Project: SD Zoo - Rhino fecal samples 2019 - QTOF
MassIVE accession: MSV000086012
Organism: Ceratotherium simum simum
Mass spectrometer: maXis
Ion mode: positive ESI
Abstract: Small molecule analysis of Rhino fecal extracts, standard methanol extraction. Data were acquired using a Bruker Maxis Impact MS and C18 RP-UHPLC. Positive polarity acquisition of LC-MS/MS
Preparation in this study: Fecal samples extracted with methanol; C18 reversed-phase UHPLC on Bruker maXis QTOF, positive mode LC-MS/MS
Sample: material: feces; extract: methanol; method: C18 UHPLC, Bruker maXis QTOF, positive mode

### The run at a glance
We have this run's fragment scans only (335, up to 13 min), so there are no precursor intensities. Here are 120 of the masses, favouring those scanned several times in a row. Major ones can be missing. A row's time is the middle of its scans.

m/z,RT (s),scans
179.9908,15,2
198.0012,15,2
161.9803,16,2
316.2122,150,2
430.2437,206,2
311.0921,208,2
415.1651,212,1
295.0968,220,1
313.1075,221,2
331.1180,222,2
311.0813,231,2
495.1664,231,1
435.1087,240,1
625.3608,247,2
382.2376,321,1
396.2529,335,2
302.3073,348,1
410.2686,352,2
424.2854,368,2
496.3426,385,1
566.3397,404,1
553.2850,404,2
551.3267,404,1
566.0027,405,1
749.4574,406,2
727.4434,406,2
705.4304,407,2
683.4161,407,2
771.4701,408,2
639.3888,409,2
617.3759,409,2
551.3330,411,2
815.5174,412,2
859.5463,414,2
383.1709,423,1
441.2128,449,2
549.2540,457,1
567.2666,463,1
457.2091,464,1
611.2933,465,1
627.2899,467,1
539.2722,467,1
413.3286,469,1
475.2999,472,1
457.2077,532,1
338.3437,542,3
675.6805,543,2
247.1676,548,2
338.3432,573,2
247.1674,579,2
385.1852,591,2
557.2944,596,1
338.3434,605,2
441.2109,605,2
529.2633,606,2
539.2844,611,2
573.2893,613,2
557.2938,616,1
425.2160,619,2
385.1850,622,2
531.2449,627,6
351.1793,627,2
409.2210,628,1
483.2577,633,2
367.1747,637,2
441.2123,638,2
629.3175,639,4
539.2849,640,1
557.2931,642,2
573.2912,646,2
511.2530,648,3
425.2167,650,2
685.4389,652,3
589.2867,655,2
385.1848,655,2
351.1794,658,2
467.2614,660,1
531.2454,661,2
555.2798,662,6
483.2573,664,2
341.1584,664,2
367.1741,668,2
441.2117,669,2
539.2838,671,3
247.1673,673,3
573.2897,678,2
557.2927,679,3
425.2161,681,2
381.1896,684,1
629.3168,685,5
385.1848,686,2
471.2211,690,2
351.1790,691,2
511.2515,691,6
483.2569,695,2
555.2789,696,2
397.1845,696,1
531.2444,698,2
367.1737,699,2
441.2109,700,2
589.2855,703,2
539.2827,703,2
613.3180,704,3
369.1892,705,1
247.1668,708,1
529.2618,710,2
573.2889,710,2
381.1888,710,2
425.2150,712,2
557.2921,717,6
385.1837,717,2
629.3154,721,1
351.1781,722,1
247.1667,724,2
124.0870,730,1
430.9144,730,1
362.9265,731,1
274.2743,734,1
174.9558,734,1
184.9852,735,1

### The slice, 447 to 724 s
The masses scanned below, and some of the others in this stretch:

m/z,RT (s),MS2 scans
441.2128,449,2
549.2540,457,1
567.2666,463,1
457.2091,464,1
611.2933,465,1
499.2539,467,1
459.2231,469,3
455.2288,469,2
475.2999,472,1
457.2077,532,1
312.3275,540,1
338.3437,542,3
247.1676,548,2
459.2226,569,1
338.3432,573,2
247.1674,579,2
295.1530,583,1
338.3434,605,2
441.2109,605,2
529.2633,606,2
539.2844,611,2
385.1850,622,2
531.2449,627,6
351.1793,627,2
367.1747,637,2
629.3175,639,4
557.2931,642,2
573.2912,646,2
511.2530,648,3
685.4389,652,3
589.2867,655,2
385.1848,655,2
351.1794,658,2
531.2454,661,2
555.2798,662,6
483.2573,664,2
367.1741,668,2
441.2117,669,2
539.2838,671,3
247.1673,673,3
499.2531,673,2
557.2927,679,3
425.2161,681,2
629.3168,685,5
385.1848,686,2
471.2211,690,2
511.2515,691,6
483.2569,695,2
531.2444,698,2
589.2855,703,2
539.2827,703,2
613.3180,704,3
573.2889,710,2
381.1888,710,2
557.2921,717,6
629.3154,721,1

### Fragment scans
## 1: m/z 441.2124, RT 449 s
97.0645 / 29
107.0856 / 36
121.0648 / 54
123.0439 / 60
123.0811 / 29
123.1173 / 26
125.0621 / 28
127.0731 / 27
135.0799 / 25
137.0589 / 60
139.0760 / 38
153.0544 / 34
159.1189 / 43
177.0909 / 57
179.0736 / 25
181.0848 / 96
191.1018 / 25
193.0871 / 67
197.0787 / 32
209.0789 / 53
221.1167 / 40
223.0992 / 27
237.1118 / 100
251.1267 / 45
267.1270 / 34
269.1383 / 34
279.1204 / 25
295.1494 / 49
Likely formula C20H34O9 ([M+Na]+, ion C20H34NaO9+). A better scan would help confirm this. Confidence 0.75.
Assigned peaks: 279.1204: C13H20NaO5+ loss of C7H14O4; 153.0544: C8H9O3+; 139.0760: C8H11O2+; 135.0799: C9H11O+; 127.0731: C5H12NaO2+; 123.1173: C9H15+; 123.0811: C8H11O+; 107.0856: C8H11+; 97.0645: C6H9O+

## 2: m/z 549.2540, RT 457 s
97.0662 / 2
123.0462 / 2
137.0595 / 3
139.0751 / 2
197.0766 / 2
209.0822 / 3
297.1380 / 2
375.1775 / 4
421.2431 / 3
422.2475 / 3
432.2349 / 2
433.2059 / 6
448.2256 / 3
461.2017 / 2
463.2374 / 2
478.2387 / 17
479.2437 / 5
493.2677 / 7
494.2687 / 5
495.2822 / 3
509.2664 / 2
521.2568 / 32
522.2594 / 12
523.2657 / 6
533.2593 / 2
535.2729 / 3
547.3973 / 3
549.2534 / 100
Precursor loses CO to 521.2568. Fragments with one fitting formula: 97.0662 C6H9O+. No confident formula. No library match.

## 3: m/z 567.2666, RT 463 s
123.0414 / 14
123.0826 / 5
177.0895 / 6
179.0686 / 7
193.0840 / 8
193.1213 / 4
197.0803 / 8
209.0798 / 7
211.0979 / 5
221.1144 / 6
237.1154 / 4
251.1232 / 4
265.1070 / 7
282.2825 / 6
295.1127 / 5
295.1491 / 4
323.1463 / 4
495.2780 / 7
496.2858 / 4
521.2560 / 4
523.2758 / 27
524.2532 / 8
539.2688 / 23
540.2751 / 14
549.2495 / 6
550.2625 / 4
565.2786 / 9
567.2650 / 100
Precursor loses CO to 539.2688, CO2 to 523.2758. No confident formula. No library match.

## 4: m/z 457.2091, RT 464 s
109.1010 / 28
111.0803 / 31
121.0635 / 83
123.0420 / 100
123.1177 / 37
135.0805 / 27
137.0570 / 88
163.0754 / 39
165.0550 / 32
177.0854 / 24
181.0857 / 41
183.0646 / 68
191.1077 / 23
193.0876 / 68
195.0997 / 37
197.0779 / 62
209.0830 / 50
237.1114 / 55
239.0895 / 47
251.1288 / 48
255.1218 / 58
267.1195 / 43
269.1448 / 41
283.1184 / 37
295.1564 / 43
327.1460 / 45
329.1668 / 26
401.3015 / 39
Fragments with one fitting formula: 123.1177 C9H15+, 109.1010 C8H13+. Tentative formulas, best first: C23H29N4O6+, score 0.11. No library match.

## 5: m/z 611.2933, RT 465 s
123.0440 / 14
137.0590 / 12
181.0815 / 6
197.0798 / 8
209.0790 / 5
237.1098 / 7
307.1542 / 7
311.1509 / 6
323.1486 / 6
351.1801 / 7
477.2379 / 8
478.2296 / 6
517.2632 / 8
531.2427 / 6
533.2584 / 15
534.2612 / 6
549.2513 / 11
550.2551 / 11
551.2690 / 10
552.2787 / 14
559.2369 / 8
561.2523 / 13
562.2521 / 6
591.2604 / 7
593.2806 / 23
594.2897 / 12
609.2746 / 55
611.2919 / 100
Precursor loses H2O to 593.2806, C2H4O2 to 551.2690. No confident formula. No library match.

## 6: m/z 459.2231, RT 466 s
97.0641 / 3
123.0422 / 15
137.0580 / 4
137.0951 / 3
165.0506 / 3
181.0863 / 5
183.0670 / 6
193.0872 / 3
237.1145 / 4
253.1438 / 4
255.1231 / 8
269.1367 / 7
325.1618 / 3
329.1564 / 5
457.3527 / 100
Reads as magnesium adduct ion (MgC16H38N3O8Cl+). Confidence 0.85.

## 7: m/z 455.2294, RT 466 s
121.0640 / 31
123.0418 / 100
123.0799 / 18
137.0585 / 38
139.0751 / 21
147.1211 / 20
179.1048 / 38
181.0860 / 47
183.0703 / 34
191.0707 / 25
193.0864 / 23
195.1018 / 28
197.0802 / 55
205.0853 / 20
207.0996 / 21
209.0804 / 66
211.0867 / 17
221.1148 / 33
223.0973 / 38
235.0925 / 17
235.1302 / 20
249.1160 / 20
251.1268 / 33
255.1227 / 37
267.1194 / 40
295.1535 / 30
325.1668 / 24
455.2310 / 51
Tentative formulas, best first: C24H31N4O5+, score 0.19. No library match.

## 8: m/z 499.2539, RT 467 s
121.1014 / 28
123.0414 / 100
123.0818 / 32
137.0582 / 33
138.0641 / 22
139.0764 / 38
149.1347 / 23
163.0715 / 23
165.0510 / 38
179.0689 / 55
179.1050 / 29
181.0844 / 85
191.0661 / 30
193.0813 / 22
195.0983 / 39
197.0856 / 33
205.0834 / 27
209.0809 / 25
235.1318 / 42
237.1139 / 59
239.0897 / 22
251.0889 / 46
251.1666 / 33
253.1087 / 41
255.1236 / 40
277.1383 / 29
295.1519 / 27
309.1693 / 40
Fragments with one fitting formula: 123.0818 C8H11O+, 121.1014 C9H13+. No confident formula. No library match.

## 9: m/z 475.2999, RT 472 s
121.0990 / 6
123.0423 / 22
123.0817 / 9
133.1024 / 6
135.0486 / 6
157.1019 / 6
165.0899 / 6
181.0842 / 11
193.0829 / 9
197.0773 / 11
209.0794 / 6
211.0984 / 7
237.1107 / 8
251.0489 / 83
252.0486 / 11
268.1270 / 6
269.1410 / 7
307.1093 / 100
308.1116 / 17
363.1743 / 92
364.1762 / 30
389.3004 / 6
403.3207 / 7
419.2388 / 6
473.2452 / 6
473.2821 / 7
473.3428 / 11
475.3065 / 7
Likely formula C28H43O4P ([M+H]+, ion C28H44O4P+).

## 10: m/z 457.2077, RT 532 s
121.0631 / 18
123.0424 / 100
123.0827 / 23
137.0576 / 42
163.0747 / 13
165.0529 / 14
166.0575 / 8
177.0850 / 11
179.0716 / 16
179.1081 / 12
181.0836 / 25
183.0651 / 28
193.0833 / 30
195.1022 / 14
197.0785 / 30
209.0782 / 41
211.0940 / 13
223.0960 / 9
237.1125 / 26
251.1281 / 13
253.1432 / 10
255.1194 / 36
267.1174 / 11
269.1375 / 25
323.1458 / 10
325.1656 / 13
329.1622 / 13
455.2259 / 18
Likely formula C20H34O10 ([M+Na]+, ion C20H34NaO10+). A better scan would help confirm this. Confidence 0.71.
Assigned peaks: 329.1622: C16H25O7+ loss of C4H9NaO3; 325.1656: C17H25O6+; 323.1458: C15H24NaO6+ loss of C5H10O4; 211.0940: C9H16NaO4+; 179.1081: C11H15O2+; 163.0747: C10H11O2+

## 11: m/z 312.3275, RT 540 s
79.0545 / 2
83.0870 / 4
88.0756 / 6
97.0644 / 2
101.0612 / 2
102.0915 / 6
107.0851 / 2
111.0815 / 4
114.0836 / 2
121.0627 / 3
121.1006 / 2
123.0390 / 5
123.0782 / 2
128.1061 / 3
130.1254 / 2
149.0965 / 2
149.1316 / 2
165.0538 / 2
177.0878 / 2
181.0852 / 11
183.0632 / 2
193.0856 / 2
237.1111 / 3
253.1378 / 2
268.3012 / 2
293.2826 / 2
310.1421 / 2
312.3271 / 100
Ion formula C20H42NO+; adduct and structure open. A better scan would help confirm this.

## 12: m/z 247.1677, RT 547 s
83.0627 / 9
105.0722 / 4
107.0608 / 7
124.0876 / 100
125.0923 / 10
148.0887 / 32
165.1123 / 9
Tentative composition C12H19N6+. Confidence 0.74.
Assigned peaks: 165.1123: C8H13N4+ loss of C4H6N2; 124.0876: C6H10N3+ loss of C6H9N3; 107.0608: C6H7N2+ loss of C6H12N4

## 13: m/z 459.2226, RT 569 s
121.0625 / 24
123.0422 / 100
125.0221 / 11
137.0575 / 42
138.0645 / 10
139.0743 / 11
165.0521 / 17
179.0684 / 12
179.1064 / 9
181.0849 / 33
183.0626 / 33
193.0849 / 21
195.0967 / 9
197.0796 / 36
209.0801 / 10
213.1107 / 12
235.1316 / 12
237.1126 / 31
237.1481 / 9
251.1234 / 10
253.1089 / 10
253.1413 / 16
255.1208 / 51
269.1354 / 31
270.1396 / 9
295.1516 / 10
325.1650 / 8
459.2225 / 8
Tentative composition C20H36NaO10+. This ion alone may not settle the call. Confidence 0.58.
Assigned peaks: 459.2225: C20H36NaO10+ precursor; 269.1354: C12H22NaO5+ loss of C8H14O5; 179.1064: C11H15O2+; 125.0221: C4H6NaO3+

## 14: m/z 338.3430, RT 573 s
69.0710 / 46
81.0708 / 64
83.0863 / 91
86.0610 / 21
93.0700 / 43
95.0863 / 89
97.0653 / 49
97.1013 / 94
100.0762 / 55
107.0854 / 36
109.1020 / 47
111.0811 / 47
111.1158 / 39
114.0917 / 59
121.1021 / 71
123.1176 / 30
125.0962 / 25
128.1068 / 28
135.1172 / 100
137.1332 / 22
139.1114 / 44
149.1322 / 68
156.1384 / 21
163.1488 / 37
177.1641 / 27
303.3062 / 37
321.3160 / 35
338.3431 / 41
Likely formula C22H43NO ([M+H]+, ion C22H44NO+). Confidence 0.96. Likely class: Fatty Acyls.
Assigned peaks: 338.3431: C22H44NO+ precursor; 321.3160: C22H41O+ loss of NH3; 303.3062: C22H39+ loss of H2O + NH3; 177.1641: C13H21+; 163.1488: C12H19+; 156.1384: C9H18NO+ loss of C13H26; 149.1322: C11H17+; 139.1114: C9H15O+ loss of C13H29N; 137.1332: C10H17+; 135.1172: C10H15+; 128.1068: C7H14NO+; 125.0962: C8H13O+; 123.1176: C9H15+; 121.1021: C9H13+; 114.0917: C6H12NO+; 111.1158: C8H15+; 111.0811: C7H11O+; 109.1020: C8H13+; 107.0854: C8H11+; 100.0762: C5H10NO+; 97.1013: C7H13+; 97.0653: C6H9O+; 95.0863: C7H11+; 93.0700: C7H9+; 86.0610: C4H8NO+; 83.0863: C6H11+; 81.0708: C6H9+; 69.0710: C5H9+

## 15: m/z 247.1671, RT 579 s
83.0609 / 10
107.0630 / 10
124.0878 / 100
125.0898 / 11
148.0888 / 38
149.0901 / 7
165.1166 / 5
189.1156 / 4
Tentative composition C12H19N6+. This spectrum alone may not be enough to confirm it. Confidence 0.80.
Assigned peaks: 124.0878: C6H10N3+ loss of C6H9N3; 83.0609: C4H7N2+ loss of C8H12N4

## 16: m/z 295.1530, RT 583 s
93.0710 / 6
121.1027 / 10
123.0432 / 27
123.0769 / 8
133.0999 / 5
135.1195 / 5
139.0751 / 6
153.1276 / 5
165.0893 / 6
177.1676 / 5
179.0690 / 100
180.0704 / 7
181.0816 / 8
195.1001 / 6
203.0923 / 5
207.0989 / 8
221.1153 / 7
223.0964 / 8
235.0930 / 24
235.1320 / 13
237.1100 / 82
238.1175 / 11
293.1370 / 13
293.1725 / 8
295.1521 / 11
Tentative composition C14H24NaO5+. Confidence 0.80.
Possible structures for C14H24O5 [M+Na]+ (probability): 1,2-bis[(4S)-2,2-dimethyl-1,3-dioxolan-4-yl]but-3-en-2-ol, C=CC(O)(CC1COC(C)(C)O1)C1COC(C)(C)O1: 16%; other: 84%
Assigned peaks: 235.0930: C11H16NaO4+ loss of C3H8O; 221.1153: C11H18NaO3+ loss of C3H6O2; 207.0989: C10H16NaO3+ loss of C4H8O2; 203.0923: C9H15O5+ loss of C5H9Na; 165.0893: C8H14NaO2+ loss of C6H10O3; 153.1276: C10H17O+ loss of C4H7NaO4; 139.0751: C8H11O2+ loss of C6H13NaO3; 123.0769: C6H12NaO+ loss of C8H12O4; 93.0710: C7H9+

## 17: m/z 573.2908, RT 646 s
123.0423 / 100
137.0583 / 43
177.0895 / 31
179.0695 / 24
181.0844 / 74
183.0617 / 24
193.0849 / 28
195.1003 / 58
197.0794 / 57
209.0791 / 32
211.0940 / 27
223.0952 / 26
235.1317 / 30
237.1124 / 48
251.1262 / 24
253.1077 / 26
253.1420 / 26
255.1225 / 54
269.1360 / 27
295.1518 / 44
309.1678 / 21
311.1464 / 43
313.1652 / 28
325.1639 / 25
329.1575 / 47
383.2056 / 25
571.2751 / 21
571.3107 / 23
Tentative formulas, best first: C26H46NaO12+, score 0.08. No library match.

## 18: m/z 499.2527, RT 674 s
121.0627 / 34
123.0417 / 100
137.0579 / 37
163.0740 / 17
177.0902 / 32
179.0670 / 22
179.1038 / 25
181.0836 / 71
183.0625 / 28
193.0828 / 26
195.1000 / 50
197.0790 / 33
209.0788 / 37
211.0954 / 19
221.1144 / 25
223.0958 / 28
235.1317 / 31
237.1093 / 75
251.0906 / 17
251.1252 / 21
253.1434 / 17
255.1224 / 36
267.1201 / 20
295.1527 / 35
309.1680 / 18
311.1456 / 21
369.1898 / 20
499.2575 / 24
Tentative composition C23H40NaO10+. A better scan would help confirm this. Confidence 0.70.
Assigned peaks: 499.2575: C23H40NaO10+ precursor; 311.1456: C14H24NaO6+ loss of C9H16O4; 221.1144: C11H18NaO3+; 179.1038: C9H16NaO2+; 163.0740: C8H12NaO2+

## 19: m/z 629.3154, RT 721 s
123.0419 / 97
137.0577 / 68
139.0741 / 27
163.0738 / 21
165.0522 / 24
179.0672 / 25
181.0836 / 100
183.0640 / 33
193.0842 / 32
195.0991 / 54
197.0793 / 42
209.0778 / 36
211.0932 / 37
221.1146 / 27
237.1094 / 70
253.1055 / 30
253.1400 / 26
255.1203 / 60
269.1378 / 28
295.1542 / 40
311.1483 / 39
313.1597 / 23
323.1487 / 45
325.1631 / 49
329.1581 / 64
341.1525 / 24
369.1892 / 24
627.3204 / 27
Tentative formulas, best first: C29H50NaO13+, score 0.12. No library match.

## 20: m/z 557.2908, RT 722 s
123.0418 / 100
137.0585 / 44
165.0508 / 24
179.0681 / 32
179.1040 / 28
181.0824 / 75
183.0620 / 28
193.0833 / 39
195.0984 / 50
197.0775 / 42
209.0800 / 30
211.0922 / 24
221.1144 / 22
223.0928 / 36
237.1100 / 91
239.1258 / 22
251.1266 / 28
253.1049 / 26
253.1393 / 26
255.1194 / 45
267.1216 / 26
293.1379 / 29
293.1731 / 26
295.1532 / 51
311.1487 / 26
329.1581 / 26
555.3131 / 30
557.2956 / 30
Tentative formulas, best first: C26H46NaO11+, score 0.09. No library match.

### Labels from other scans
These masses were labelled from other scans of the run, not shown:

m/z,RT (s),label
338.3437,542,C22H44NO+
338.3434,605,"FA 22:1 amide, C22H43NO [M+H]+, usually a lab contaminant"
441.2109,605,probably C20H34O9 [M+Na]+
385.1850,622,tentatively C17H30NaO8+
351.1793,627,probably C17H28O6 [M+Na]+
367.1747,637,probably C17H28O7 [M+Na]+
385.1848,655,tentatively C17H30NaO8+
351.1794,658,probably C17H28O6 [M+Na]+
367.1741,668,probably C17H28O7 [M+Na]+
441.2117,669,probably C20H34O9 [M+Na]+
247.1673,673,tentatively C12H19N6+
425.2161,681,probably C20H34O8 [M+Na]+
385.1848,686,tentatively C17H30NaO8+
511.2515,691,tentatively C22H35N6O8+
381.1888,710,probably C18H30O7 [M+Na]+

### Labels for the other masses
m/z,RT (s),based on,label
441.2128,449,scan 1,probably C20H34O9 [M+Na]+
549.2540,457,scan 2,no label
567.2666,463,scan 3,no label
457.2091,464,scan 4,no label
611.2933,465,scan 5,no label
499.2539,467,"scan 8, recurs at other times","no label (perhaps background, or a peak's tail)"
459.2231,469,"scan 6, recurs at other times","probably a magnesium adduct ion (perhaps background, or a peak's tail)"
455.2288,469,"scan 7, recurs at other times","no label (perhaps background, or a peak's tail)"
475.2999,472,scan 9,probably C28H43O4P [M+H]+
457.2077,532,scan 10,probably C20H34O10 [M+Na]+
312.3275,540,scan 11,probably C20H42NO+
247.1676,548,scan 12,tentatively C12H19N6+
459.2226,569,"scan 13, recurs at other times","tentatively C20H36NaO10+ (perhaps background, or a peak's tail)"
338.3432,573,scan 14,probably C22H43NO [M+H]+
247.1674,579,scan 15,tentatively C12H19N6+
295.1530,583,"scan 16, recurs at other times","tentatively C14H24NaO5+ (perhaps background, or a peak's tail)"
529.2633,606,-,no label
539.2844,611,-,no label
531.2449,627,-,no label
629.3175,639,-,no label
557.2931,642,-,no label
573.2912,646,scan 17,no label
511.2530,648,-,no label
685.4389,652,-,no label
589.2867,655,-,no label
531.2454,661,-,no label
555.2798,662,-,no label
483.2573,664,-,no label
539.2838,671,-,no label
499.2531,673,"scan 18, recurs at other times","tentatively C23H40NaO10+ (perhaps background, or a peak's tail)"
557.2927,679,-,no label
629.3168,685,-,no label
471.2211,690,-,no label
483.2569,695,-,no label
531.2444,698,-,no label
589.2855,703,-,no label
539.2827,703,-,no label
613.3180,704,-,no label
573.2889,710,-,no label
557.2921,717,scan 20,no label
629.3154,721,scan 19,no label